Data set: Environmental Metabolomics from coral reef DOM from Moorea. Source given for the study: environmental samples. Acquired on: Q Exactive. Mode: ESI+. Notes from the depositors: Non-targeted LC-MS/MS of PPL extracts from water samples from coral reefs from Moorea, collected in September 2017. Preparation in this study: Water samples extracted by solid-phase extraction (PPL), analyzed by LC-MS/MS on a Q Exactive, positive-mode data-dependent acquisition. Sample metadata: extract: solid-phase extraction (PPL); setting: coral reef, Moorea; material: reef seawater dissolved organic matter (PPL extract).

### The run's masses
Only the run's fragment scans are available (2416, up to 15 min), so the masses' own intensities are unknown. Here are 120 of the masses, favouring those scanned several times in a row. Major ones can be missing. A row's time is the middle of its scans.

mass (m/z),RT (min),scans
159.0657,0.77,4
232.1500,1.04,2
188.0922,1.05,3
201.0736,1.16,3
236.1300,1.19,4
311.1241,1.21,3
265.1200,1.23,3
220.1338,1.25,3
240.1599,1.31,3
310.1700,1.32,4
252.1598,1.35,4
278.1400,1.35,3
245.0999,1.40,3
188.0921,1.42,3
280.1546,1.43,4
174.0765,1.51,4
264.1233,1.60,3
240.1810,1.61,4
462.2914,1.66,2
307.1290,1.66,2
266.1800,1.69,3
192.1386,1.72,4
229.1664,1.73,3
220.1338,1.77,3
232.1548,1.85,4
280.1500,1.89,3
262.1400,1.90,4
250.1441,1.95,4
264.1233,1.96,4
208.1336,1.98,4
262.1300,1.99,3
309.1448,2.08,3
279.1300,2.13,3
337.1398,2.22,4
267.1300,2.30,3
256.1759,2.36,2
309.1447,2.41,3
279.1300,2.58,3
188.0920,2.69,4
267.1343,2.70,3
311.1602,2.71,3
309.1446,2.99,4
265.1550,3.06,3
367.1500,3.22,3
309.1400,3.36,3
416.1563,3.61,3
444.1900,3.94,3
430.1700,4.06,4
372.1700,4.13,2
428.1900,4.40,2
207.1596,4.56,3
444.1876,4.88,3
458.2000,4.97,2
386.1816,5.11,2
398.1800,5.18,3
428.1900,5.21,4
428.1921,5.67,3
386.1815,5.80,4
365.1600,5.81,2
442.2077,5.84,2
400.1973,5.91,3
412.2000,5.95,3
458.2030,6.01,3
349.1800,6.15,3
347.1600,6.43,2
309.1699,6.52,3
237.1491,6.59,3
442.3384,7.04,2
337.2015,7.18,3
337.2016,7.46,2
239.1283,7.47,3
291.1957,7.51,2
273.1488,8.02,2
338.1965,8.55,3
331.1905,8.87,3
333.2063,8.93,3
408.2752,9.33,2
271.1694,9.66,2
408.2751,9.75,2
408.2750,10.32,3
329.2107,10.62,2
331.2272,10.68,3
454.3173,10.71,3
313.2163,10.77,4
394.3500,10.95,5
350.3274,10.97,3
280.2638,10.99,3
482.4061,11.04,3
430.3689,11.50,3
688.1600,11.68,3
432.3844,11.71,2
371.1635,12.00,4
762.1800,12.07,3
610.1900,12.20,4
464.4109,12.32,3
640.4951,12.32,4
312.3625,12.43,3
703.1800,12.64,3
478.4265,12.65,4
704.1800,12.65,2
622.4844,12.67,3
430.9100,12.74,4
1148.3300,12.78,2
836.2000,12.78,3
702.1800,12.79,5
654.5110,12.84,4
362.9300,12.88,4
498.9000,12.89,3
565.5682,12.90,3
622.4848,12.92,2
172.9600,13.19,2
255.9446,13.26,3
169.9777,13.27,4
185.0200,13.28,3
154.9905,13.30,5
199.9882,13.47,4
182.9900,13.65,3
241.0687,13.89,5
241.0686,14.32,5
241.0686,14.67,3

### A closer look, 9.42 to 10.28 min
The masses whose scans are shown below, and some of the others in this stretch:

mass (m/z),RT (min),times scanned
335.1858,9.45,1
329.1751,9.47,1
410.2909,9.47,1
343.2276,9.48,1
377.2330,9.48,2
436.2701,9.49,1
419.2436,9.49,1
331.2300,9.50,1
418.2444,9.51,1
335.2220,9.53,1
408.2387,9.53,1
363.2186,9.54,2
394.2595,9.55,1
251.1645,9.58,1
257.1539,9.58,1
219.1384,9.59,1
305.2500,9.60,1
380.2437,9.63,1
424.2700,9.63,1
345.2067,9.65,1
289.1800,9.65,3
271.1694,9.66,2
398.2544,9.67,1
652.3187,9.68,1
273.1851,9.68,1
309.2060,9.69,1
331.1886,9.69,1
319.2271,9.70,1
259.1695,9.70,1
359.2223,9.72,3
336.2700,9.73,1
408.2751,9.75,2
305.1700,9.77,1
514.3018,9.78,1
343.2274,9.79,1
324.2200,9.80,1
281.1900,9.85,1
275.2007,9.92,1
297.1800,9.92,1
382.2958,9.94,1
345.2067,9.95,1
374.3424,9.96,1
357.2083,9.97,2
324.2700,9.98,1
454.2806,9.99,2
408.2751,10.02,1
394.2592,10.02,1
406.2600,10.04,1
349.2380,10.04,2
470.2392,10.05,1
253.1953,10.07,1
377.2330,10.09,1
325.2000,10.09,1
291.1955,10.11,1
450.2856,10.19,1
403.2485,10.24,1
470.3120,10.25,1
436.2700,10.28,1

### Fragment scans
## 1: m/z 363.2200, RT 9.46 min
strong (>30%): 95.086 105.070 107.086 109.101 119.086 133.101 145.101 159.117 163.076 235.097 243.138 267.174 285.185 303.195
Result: Best ion formula, uncertain: C21H31O5+. (p = 0.79).
Fragment ions:
95.086 C7H11+
105.070 C8H9+
107.086 C8H11+
109.101 C8H13+
119.086 C9H11+
133.101 C10H13+
145.101 C11H13+
159.117 C12H15+
163.076 C10H11O2+
235.097 C13H15O4+ loss of C8H16O
243.138 C16H19O2+ loss of C5H12O3
267.174 C19H23O+
285.185 C19H25O2+ loss of C2H6O3
303.195 C19H27O3+ loss of C2H4O2

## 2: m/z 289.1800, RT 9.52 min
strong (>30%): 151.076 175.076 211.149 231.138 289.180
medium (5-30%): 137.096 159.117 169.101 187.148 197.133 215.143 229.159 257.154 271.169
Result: Composition C18H25O3+; not identified further. (p = 1.00).
Fragment ions:
137.096 C9H13O+ loss of C9H12O2
151.076 C9H11O2+ loss of C9H14O
159.117 C12H15+ loss of C6H10O3
169.101 C13H13+ loss of C5H12O3
175.076 C11H11O2+ loss of C7H14O
187.148 C14H19+ loss of C4H6O3
197.133 C15H17+ loss of C3H8O3
211.149 C16H19+ loss of C2H6O3
215.143 C15H19O+ loss of C3H6O2
229.159 C16H21O+ loss of C2H4O2
231.138 C15H19O2+ loss of C3H6O
257.154 C17H21O2+ loss of CH4O
271.169 C18H23O2+ loss of H2O
289.180 C18H25O3+ (precursor)

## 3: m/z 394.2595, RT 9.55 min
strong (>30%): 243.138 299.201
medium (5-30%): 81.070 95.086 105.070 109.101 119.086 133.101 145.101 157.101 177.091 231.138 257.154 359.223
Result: Ion C22H36NO5+, likely [M+NH4]+ of C22H32O5; structure open. (p = 0.98).
Fragment ions:
81.070 C6H9+
95.086 C7H11+
105.070 C8H9+
109.101 C8H13+
119.086 C9H11+
133.101 C10H13+
145.101 C11H13+
157.101 C12H13+
177.091 C11H13O2+
231.138 C15H19O2+ loss of C7H17NO3
299.201 C20H27O2+
359.223 C22H31O4+ loss of H2O + NH3

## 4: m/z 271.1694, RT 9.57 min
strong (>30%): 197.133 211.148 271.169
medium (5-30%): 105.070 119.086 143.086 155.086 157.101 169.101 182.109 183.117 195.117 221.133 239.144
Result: Composition C18H23O2+; not identified further. (p = 1.00).
Fragment ions:
105.070 C8H9+ loss of C10H14O2
119.086 C9H11+ loss of C9H12O2
143.086 C11H11+ loss of C7H12O2
155.086 C12H11+ loss of C6H12O2
157.101 C12H13+ loss of C6H10O2
169.101 C13H13+ loss of C5H10O2
183.117 C14H15+ loss of C4H8O2
195.117 C15H15+ loss of C3H8O2
197.133 C15H17+ loss of C3H6O2
211.148 C16H19+ loss of C2H4O2
221.133 C17H17+
239.144 C17H19O+ loss of CH4O
271.169 C18H23O2+ (precursor)

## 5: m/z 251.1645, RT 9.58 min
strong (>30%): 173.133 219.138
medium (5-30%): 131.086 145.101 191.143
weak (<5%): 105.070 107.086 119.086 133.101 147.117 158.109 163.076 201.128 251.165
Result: Ion C15H23O3+, likely [M+H]+ of C15H22O3; structure open. (p = 0.96).
Fragment ions:
131.086 C10H11+ loss of C5H12O3
145.101 C11H13+ loss of C4H10O3
173.133 C13H17+ loss of C2H6O3
191.143 C13H19O+ loss of C2H4O2
219.138 C14H19O2+ loss of CH4O
251.165 C15H23O3+ (precursor)
Candidates for C15H22O3 [M+H]+, with the chance of each:
C=C1C2CCC(C)(C)C1CCC(=O)C2C(=O)OC: 6%
3-(2-adamantyl)-2-(methoxymethyl)prop-2-enoic acid, COCC(=CC1C2CC3CC(C2)CC1C3)C(=O)O: 4%
something else: 90%

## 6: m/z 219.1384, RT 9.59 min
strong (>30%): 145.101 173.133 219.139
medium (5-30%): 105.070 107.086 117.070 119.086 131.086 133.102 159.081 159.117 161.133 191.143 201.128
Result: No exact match. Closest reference: parthenolide, C=C1C(=O)OC2C1CCC(C)=CCCC1(C)OC21 ([M+H-H2O]+ 231.1380), shifted by -12.0000 (-C). (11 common, 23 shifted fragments) Ion formula C14H19O2+. The formula is firmer than the structure.
Fragment ions:
105.070 C8H9+ loss of C6H10O2
107.086 C8H11+ loss of C6H8O2
117.070 C9H9+ loss of C5H10O2
119.086 C9H11+ loss of C5H8O2
131.086 C10H11+ loss of C4H8O2
133.102 C10H13+ loss of C4H6O2
145.101 C11H13+ loss of C3H6O2
159.081 C11H11O+ loss of C3H8O
159.117 C12H15+ loss of C2H4O2
173.133 C13H17+ loss of CH2O2
191.143 C13H19O+ loss of CO
201.128 C14H17O+ loss of H2O
219.139 C14H19O2+ (precursor)

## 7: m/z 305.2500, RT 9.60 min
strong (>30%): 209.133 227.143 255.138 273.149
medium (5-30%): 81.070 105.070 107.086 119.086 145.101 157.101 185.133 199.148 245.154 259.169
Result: Fragments with one fitting formula: 105.070 C8H9+, 81.070 C6H9+. No confident formula. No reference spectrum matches.

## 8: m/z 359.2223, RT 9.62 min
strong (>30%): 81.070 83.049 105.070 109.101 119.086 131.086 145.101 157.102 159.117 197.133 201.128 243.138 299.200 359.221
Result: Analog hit: Iloprost | CC#CCC(C)C(O)C=CC1C(O)CC2CC(=CCCCC(=O)O)CC21 | [M+H-H2O]+ | delta +15.9949 | +O. (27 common, 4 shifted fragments) That gives C22H31O4+. The formula is firmer than the structure.
Fragment ions:
81.070 C6H9+
83.049 C5H7O+
105.070 C8H9+
109.101 C8H13+
119.086 C9H11+
131.086 C10H11+
145.101 C11H13+
157.102 C12H13+
159.117 C12H15+
197.133 C15H17+ loss of C7H14O4
201.128 C14H17O+ loss of C8H14O3
359.221 C22H31O4+ (precursor)

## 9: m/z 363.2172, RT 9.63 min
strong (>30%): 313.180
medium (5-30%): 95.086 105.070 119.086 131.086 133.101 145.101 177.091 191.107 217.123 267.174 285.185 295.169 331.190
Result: Ion C21H31O5+, likely [M+H]+ of C21H30O5; structure open. (p = 0.90).
Fragment ions:
95.086 C7H11+
105.070 C8H9+
119.086 C9H11+
131.086 C10H11+
133.101 C10H13+
145.101 C11H13+
177.091 C11H13O2+ loss of C10H18O3
191.107 C12H15O2+ loss of C9H16O3
217.123 C14H17O2+ loss of C7H14O3
267.174 C19H23O+
285.185 C19H25O2+ loss of C2H6O3
295.169 C20H23O2+
313.180 C20H25O3+
331.190 C20H27O4+ loss of CH4O

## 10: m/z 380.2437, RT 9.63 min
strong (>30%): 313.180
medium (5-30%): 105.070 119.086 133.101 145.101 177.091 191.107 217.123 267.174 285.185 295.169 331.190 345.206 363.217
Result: Composition C21H34NO5+; not identified further. (p = 1.00).
Fragment ions:
105.070 C8H9+
119.086 C9H11+
133.101 C10H13+
145.101 C11H13+
177.091 C11H13O2+
191.107 C12H15O2+ loss of C9H19NO3
217.123 C14H17O2+ loss of C7H17NO3
267.174 C19H23O+
285.185 C19H25O2+
295.169 C20H23O2+
313.180 C20H25O3+
331.190 C20H27O4+
345.206 C21H29O4+ loss of H2O + NH3
363.217 C21H31O5+ loss of NH3

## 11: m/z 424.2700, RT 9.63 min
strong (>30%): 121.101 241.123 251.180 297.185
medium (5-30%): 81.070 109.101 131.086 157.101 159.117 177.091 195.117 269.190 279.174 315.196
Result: Ion C23H38NO6+, likely [M+NH4]+ of C23H34O6; structure open. (p = 0.99).
Fragment ions:
81.070 C6H9+
109.101 C8H13+
121.101 C9H13+
131.086 C10H11+
157.101 C12H13+
159.117 C12H15+
177.091 C11H13O2+
195.117 C15H15+
279.174 C20H23O+
297.185 C20H25O2+
315.196 C20H27O3+

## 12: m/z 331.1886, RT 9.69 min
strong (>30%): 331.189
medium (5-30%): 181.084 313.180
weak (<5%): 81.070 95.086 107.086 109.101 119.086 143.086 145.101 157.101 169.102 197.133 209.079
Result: Best ion formula, uncertain: C18H28NaO4+. (p = 0.80).
Fragment ions:
81.070 C6H9+
95.086 C7H11+
107.086 C8H11+
109.101 C8H13+
119.086 C9H11+
143.086 C11H11+
145.101 C11H13+ loss of C7H15NaO4
157.101 C12H13+
169.102 C13H13+
181.084 C8H14NaO3+ loss of C10H14O
197.133 C15H17+
209.079 C9H14NaO4+ loss of C9H14
331.189 C18H28NaO4+ (precursor)

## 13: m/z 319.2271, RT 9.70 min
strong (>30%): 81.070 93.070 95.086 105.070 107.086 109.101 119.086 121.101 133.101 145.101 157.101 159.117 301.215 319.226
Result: Ion C20H31O3+, likely [M+H]+ of C20H30O3; structure open. (p = 0.77).
Fragment ions:
81.070 C6H9+
93.070 C7H9+
95.086 C7H11+
105.070 C8H9+
107.086 C8H11+
109.101 C8H13+
119.086 C9H11+
121.101 C9H13+ loss of C11H18O3
133.101 C10H13+ loss of C10H18O3
145.101 C11H13+ loss of C9H18O3
157.101 C12H13+ loss of C8H18O3
159.117 C12H15+ loss of C8H16O3
319.226 C20H31O3+ (precursor)

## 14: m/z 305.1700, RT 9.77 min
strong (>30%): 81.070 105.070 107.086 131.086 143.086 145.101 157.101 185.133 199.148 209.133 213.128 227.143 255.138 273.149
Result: Fragments with one fitting formula: 157.101 C12H13+, 145.101 C11H13+, 143.086 C11H11+, 131.086 C10H11+, 107.086 C8H11+, 105.070 C8H9+, 81.070 C6H9+. No confident formula. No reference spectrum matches.

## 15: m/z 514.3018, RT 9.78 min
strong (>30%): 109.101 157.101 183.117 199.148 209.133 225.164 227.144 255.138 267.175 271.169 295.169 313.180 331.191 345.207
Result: Ion C26H44NO9+, likely [M+NH4]+ of C26H40O9; structure open. (p = 0.98).
Fragment ions:
109.101 C8H13+
157.101 C12H13+
183.117 C14H15+
199.148 C15H19+
209.133 C16H17+
225.164 C17H21+
227.144 C16H19O+
255.138 C17H19O2+
267.175 C19H23O+
271.169 C18H23O2+

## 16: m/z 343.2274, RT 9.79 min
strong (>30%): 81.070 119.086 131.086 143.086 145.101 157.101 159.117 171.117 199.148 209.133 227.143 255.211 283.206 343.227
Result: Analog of Pregnenolone acetate (CC(=O)OC1CCC2(C)C(=CCC3C2CCC2(C)C(C(C)=O)CCC32)C1); mass difference -16.0313, -CH4. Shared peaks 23, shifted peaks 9. So [M+H]+ of C22H30O3. The scaffold is a hypothesis.
Fragment ions:
81.070 C6H9+
119.086 C9H11+
131.086 C10H11+
143.086 C11H11+
145.101 C11H13+ loss of C11H18O3
157.101 C12H13+ loss of C10H18O3
159.117 C12H15+ loss of C10H16O3
171.117 C13H15+ loss of C9H16O3
199.148 C15H19+ loss of C7H12O3
209.133 C16H17+ loss of C6H14O3
255.211 C19H27+ loss of C3H4O3
283.206 C20H27O+ loss of C2H4O2
343.227 C22H31O3+ (precursor)

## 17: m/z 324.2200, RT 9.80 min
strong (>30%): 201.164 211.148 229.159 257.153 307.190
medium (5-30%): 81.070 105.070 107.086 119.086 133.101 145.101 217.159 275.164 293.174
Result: Fragments with one fitting formula: 145.101 C11H13+, 133.101 C10H13+, 119.086 C9H11+, 107.086 C8H11+, 105.070 C8H9+, 81.070 C6H9+. No confident formula. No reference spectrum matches.

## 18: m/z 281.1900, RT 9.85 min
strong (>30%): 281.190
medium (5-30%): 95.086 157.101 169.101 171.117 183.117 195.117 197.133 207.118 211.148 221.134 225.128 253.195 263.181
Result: Composition C20H25O+; not identified further. (p = 1.00).
Fragment ions:
95.086 C7H11+ loss of C13H14O
157.101 C12H13+ loss of C8H12O
169.101 C13H13+ loss of C7H12O
171.117 C13H15+ loss of C7H10O
183.117 C14H15+ loss of C6H10O
195.117 C15H15+ loss of C5H10O
197.133 C15H17+ loss of C5H8O
207.118 C16H15+ loss of C4H10O
211.148 C16H19+ loss of C4H6O
221.134 C17H17+ loss of C3H8O
225.128 C16H17O+ loss of C4H8
253.195 C19H25+ loss of CO
281.190 C20H25O+ (precursor)

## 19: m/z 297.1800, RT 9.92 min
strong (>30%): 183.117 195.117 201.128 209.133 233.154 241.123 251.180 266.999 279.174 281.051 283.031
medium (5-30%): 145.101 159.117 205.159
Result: Fragments with one fitting formula: 159.117 C12H15+, 145.101 C11H13+. No confident formula. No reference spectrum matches.

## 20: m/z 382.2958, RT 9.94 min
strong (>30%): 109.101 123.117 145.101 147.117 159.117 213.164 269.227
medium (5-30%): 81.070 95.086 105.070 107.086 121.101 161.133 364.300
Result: Ion C22H40NO4+, likely [M+NH4]+ of C22H36O4; structure open. (p = 0.99).
Fragment ions:
81.070 C6H9+
95.086 C7H11+
105.070 C8H9+
107.086 C8H11+
109.101 C8H13+
121.101 C9H13+
123.117 C9H15+
145.101 C11H13+
147.117 C11H15+
159.117 C12H15+
161.133 C12H17+
269.227 C20H29+

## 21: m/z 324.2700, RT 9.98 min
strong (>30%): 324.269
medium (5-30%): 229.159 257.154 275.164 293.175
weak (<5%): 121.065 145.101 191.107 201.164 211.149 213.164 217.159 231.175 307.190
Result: Fragments with one fitting formula: 145.101 C11H13+, 121.065 C8H9O+. No confident formula. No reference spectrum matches.

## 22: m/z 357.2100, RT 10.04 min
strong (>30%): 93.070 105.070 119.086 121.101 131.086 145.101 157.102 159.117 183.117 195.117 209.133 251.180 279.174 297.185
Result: Fragments with one fitting formula: 159.117 C12H15+, 157.102 C12H13+, 145.101 C11H13+, 131.086 C10H11+, 121.101 C9H13+, 119.086 C9H11+, 105.070 C8H9+, 93.070 C7H9+. No confident formula. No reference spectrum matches.

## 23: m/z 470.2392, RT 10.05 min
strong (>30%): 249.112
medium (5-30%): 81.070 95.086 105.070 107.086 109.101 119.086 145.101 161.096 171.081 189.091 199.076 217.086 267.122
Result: Ion C23H36NO9+, likely [M+NH4]+ of C23H32O9; structure open. (p = 0.83).
Fragment ions:
81.070 C6H9+
95.086 C7H11+
105.070 C8H9+
107.086 C8H11+
109.101 C8H13+
119.086 C9H11+
145.101 C11H13+
161.096 C11H13O+
171.081 C12H11O+
189.091 C12H13O2+
199.076 C13H11O2+
217.086 C13H13O3+
249.112 C14H17O4+

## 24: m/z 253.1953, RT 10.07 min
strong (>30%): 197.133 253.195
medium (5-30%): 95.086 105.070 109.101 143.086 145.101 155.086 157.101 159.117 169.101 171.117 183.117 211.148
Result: Composition C19H25+; not identified further. (p = 1.00).
Fragment ions:
95.086 C7H11+ loss of C12H14
105.070 C8H9+ loss of C11H16
109.101 C8H13+ loss of C11H12
143.086 C11H11+ loss of C8H14
145.101 C11H13+ loss of C8H12
155.086 C12H11+ loss of C7H14
157.101 C12H13+ loss of C7H12
159.117 C12H15+ loss of C7H10
169.101 C13H13+ loss of C6H12
171.117 C13H15+ loss of C6H10
183.117 C14H15+ loss of C5H10
197.133 C15H17+ loss of C4H8
211.148 C16H19+ loss of C3H6
253.195 C19H25+ (precursor)

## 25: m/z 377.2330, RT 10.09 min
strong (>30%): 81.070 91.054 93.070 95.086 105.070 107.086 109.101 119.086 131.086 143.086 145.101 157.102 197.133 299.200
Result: Ion C22H33O5+, likely [M+H]+ of C22H32O5; structure open. (p = 0.85).
Fragment ions:
81.070 C6H9+
91.054 C7H7+
93.070 C7H9+
95.086 C7H11+
105.070 C8H9+
107.086 C8H11+
109.101 C8H13+
119.086 C9H11+
131.086 C10H11+
143.086 C11H11+
145.101 C11H13+
157.102 C12H13+
197.133 C15H17+ loss of C7H16O5
299.200 C20H27O2+ loss of C2H6O3

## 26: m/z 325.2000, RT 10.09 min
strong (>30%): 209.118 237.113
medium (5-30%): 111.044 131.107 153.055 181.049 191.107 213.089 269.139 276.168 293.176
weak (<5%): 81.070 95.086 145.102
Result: Ion C18H29O5+, likely [M+H]+ of C18H28O5; structure open. (p = 0.89).
Fragment ions:
81.070 C6H9+
95.086 C7H11+
111.044 C6H7O2+
131.107 C7H15O2+ loss of C11H14O3
153.055 C8H9O3+ loss of C10H20O2
181.049 C9H9O4+ loss of C9H20O
191.107 C12H15O2+ loss of C6H14O3
209.118 C12H17O3+ loss of C6H12O2
237.113 C13H17O4+ loss of C5H12O
269.139 C14H21O5+ loss of C4H8
293.176 C17H25O4+ loss of CH4O

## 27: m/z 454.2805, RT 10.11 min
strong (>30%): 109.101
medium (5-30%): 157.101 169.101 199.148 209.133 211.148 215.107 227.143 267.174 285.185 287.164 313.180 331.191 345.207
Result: Ion C24H40NO7+, likely [M+NH4]+ of C24H36O7; structure open. (p = 0.99).
Fragment ions:
109.101 C8H13+
157.101 C12H13+
169.101 C13H13+
199.148 C15H19+
209.133 C16H17+
211.148 C16H19+
215.107 C14H15O2+
227.143 C16H19O+
345.207 C21H29O4+

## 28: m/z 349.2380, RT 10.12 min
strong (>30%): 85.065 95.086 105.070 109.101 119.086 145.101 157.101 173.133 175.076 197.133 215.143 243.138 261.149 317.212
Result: Best ion formula, uncertain: C21H33O4+. (p = 0.74).
Fragment ions:
85.065 C5H9O+
95.086 C7H11+
105.070 C8H9+
109.101 C8H13+
119.086 C9H11+
145.101 C11H13+
157.101 C12H13+ loss of C9H20O4
173.133 C13H17+ loss of C8H16O4
175.076 C11H11O2+ loss of C10H22O2
215.143 C15H19O+ loss of C6H14O3
261.149 C16H21O3+ loss of C5H12O
317.212 C20H29O3+ loss of CH4O

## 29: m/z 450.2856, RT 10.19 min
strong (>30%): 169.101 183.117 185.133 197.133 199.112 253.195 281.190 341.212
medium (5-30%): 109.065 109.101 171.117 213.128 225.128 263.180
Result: Ion C25H40NO6+, likely [M+NH4]+ of C25H36O6; structure open. (p = 0.99).
Fragment ions:
109.065 C7H9O+
109.101 C8H13+
169.101 C13H13+
171.117 C13H15+
183.117 C14H15+
185.133 C14H17+
197.133 C15H17+
199.112 C14H15O+
213.128 C15H17O+
225.128 C16H17O+
253.195 C19H25+ loss of C6H15NO6
341.212 C22H29O3+

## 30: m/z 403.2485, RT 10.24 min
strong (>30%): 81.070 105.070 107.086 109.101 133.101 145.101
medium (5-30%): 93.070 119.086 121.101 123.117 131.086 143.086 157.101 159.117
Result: Ion C24H35O5+, likely [M+H]+ of C24H34O5; structure open. (p = 0.84).
Fragment ions:
81.070 C6H9+
93.070 C7H9+
105.070 C8H9+
107.086 C8H11+
109.101 C8H13+
119.086 C9H11+
121.101 C9H13+
123.117 C9H15+
131.086 C10H11+
133.101 C10H13+
143.086 C11H11+
145.101 C11H13+
157.101 C12H13+
159.117 C12H15+

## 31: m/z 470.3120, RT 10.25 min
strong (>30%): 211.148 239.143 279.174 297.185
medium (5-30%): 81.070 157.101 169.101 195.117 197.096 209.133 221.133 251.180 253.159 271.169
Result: Ion C25H44NO7+, likely [M+NH4]+ of C25H40O7; structure open. (p = 0.99).
Fragment ions:
81.070 C6H9+
157.101 C12H13+
169.101 C13H13+
195.117 C15H15+
197.096 C14H13O+
209.133 C16H17+
211.148 C16H19+
221.133 C17H17+
239.143 C17H19O+
251.180 C19H23+
253.159 C18H21O+

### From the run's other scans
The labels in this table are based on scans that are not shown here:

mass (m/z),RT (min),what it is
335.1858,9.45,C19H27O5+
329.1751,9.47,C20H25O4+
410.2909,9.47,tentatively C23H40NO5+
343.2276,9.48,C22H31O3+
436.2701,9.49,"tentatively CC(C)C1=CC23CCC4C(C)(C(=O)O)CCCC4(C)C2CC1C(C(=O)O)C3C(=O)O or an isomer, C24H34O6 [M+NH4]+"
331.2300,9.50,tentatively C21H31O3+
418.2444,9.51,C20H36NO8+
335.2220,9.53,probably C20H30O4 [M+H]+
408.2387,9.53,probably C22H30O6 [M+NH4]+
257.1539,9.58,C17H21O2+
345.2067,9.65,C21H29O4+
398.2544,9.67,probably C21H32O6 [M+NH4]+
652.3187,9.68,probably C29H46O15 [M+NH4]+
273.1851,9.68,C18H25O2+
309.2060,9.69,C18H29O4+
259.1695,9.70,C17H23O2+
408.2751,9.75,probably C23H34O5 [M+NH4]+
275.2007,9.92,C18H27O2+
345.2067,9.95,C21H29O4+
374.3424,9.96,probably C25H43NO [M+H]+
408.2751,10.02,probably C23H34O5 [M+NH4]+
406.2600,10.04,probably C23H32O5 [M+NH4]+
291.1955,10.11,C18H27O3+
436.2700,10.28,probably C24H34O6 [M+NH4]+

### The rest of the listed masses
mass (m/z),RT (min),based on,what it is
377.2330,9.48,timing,probably [M+H]+ of the molecule that gives 394.2595 (C22H32O5)
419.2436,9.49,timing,probably [M+H]+ of the molecule that gives 436.2701 (C24H34O6)
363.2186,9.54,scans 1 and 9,probably C21H30O5 [M+H]+
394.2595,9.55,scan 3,probably C22H32O5 [M+NH4]+
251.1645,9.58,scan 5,probably C15H22O3 [M+H]+
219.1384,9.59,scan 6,C14H19O2+
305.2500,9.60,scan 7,unknown
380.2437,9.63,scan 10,C21H34NO5+
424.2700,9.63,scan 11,probably C23H34O6 [M+NH4]+
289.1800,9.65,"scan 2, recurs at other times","C18H25O3+ (perhaps background, or a peak's tail)"
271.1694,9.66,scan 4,C18H23O2+
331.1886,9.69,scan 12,tentatively C18H28NaO4+
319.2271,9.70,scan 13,probably C20H30O3 [M+H]+
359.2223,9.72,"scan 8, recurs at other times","C22H31O4+ (perhaps background, or a peak's tail)"
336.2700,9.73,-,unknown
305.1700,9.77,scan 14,unknown
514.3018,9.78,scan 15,probably C26H40O9 [M+NH4]+
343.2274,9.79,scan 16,probably C22H30O3 [M+H]+
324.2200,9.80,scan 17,unknown
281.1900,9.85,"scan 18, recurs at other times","C20H25O+ (perhaps background, or a peak's tail)"
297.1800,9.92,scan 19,unknown
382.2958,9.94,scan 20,probably C22H36O4 [M+NH4]+
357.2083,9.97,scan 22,unknown
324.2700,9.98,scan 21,unknown
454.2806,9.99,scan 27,probably C24H36O7 [M+NH4]+
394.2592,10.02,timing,probably [M+NH4]+ of the molecule that gives 377.2330 (C22H32O5)
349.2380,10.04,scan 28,tentatively C21H33O4+
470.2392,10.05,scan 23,probably C23H32O9 [M+NH4]+
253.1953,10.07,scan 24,C19H25+
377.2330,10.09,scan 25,probably C22H32O5 [M+H]+
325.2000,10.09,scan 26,probably C18H28O5 [M+H]+
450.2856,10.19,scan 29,probably C25H36O6 [M+NH4]+
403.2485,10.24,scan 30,probably C24H34O5 [M+H]+
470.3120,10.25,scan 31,probably C25H40O7 [M+NH4]+

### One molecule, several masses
- At 9.49 min, 2 masses probably come from one molecule, tentatively CC(C)C1=CC23CCC4C(C)(C(=O)O)CCCC4(C)C2CC1C(C(=O)O)C3C(=O)O or an isomer (C24H34O6): 436.2701 [M+NH4]+ and 419.2436 [M+H]+.
- At 9.55 min, 2 masses probably come from one molecule, C22H32O5: 394.2595 [M+NH4]+ and 377.2330 [M+H]+.
- At 10.09 min, 2 masses probably come from one molecule, C22H32O5: 377.2330 [M+H]+ and 394.2592 [M+NH4]+.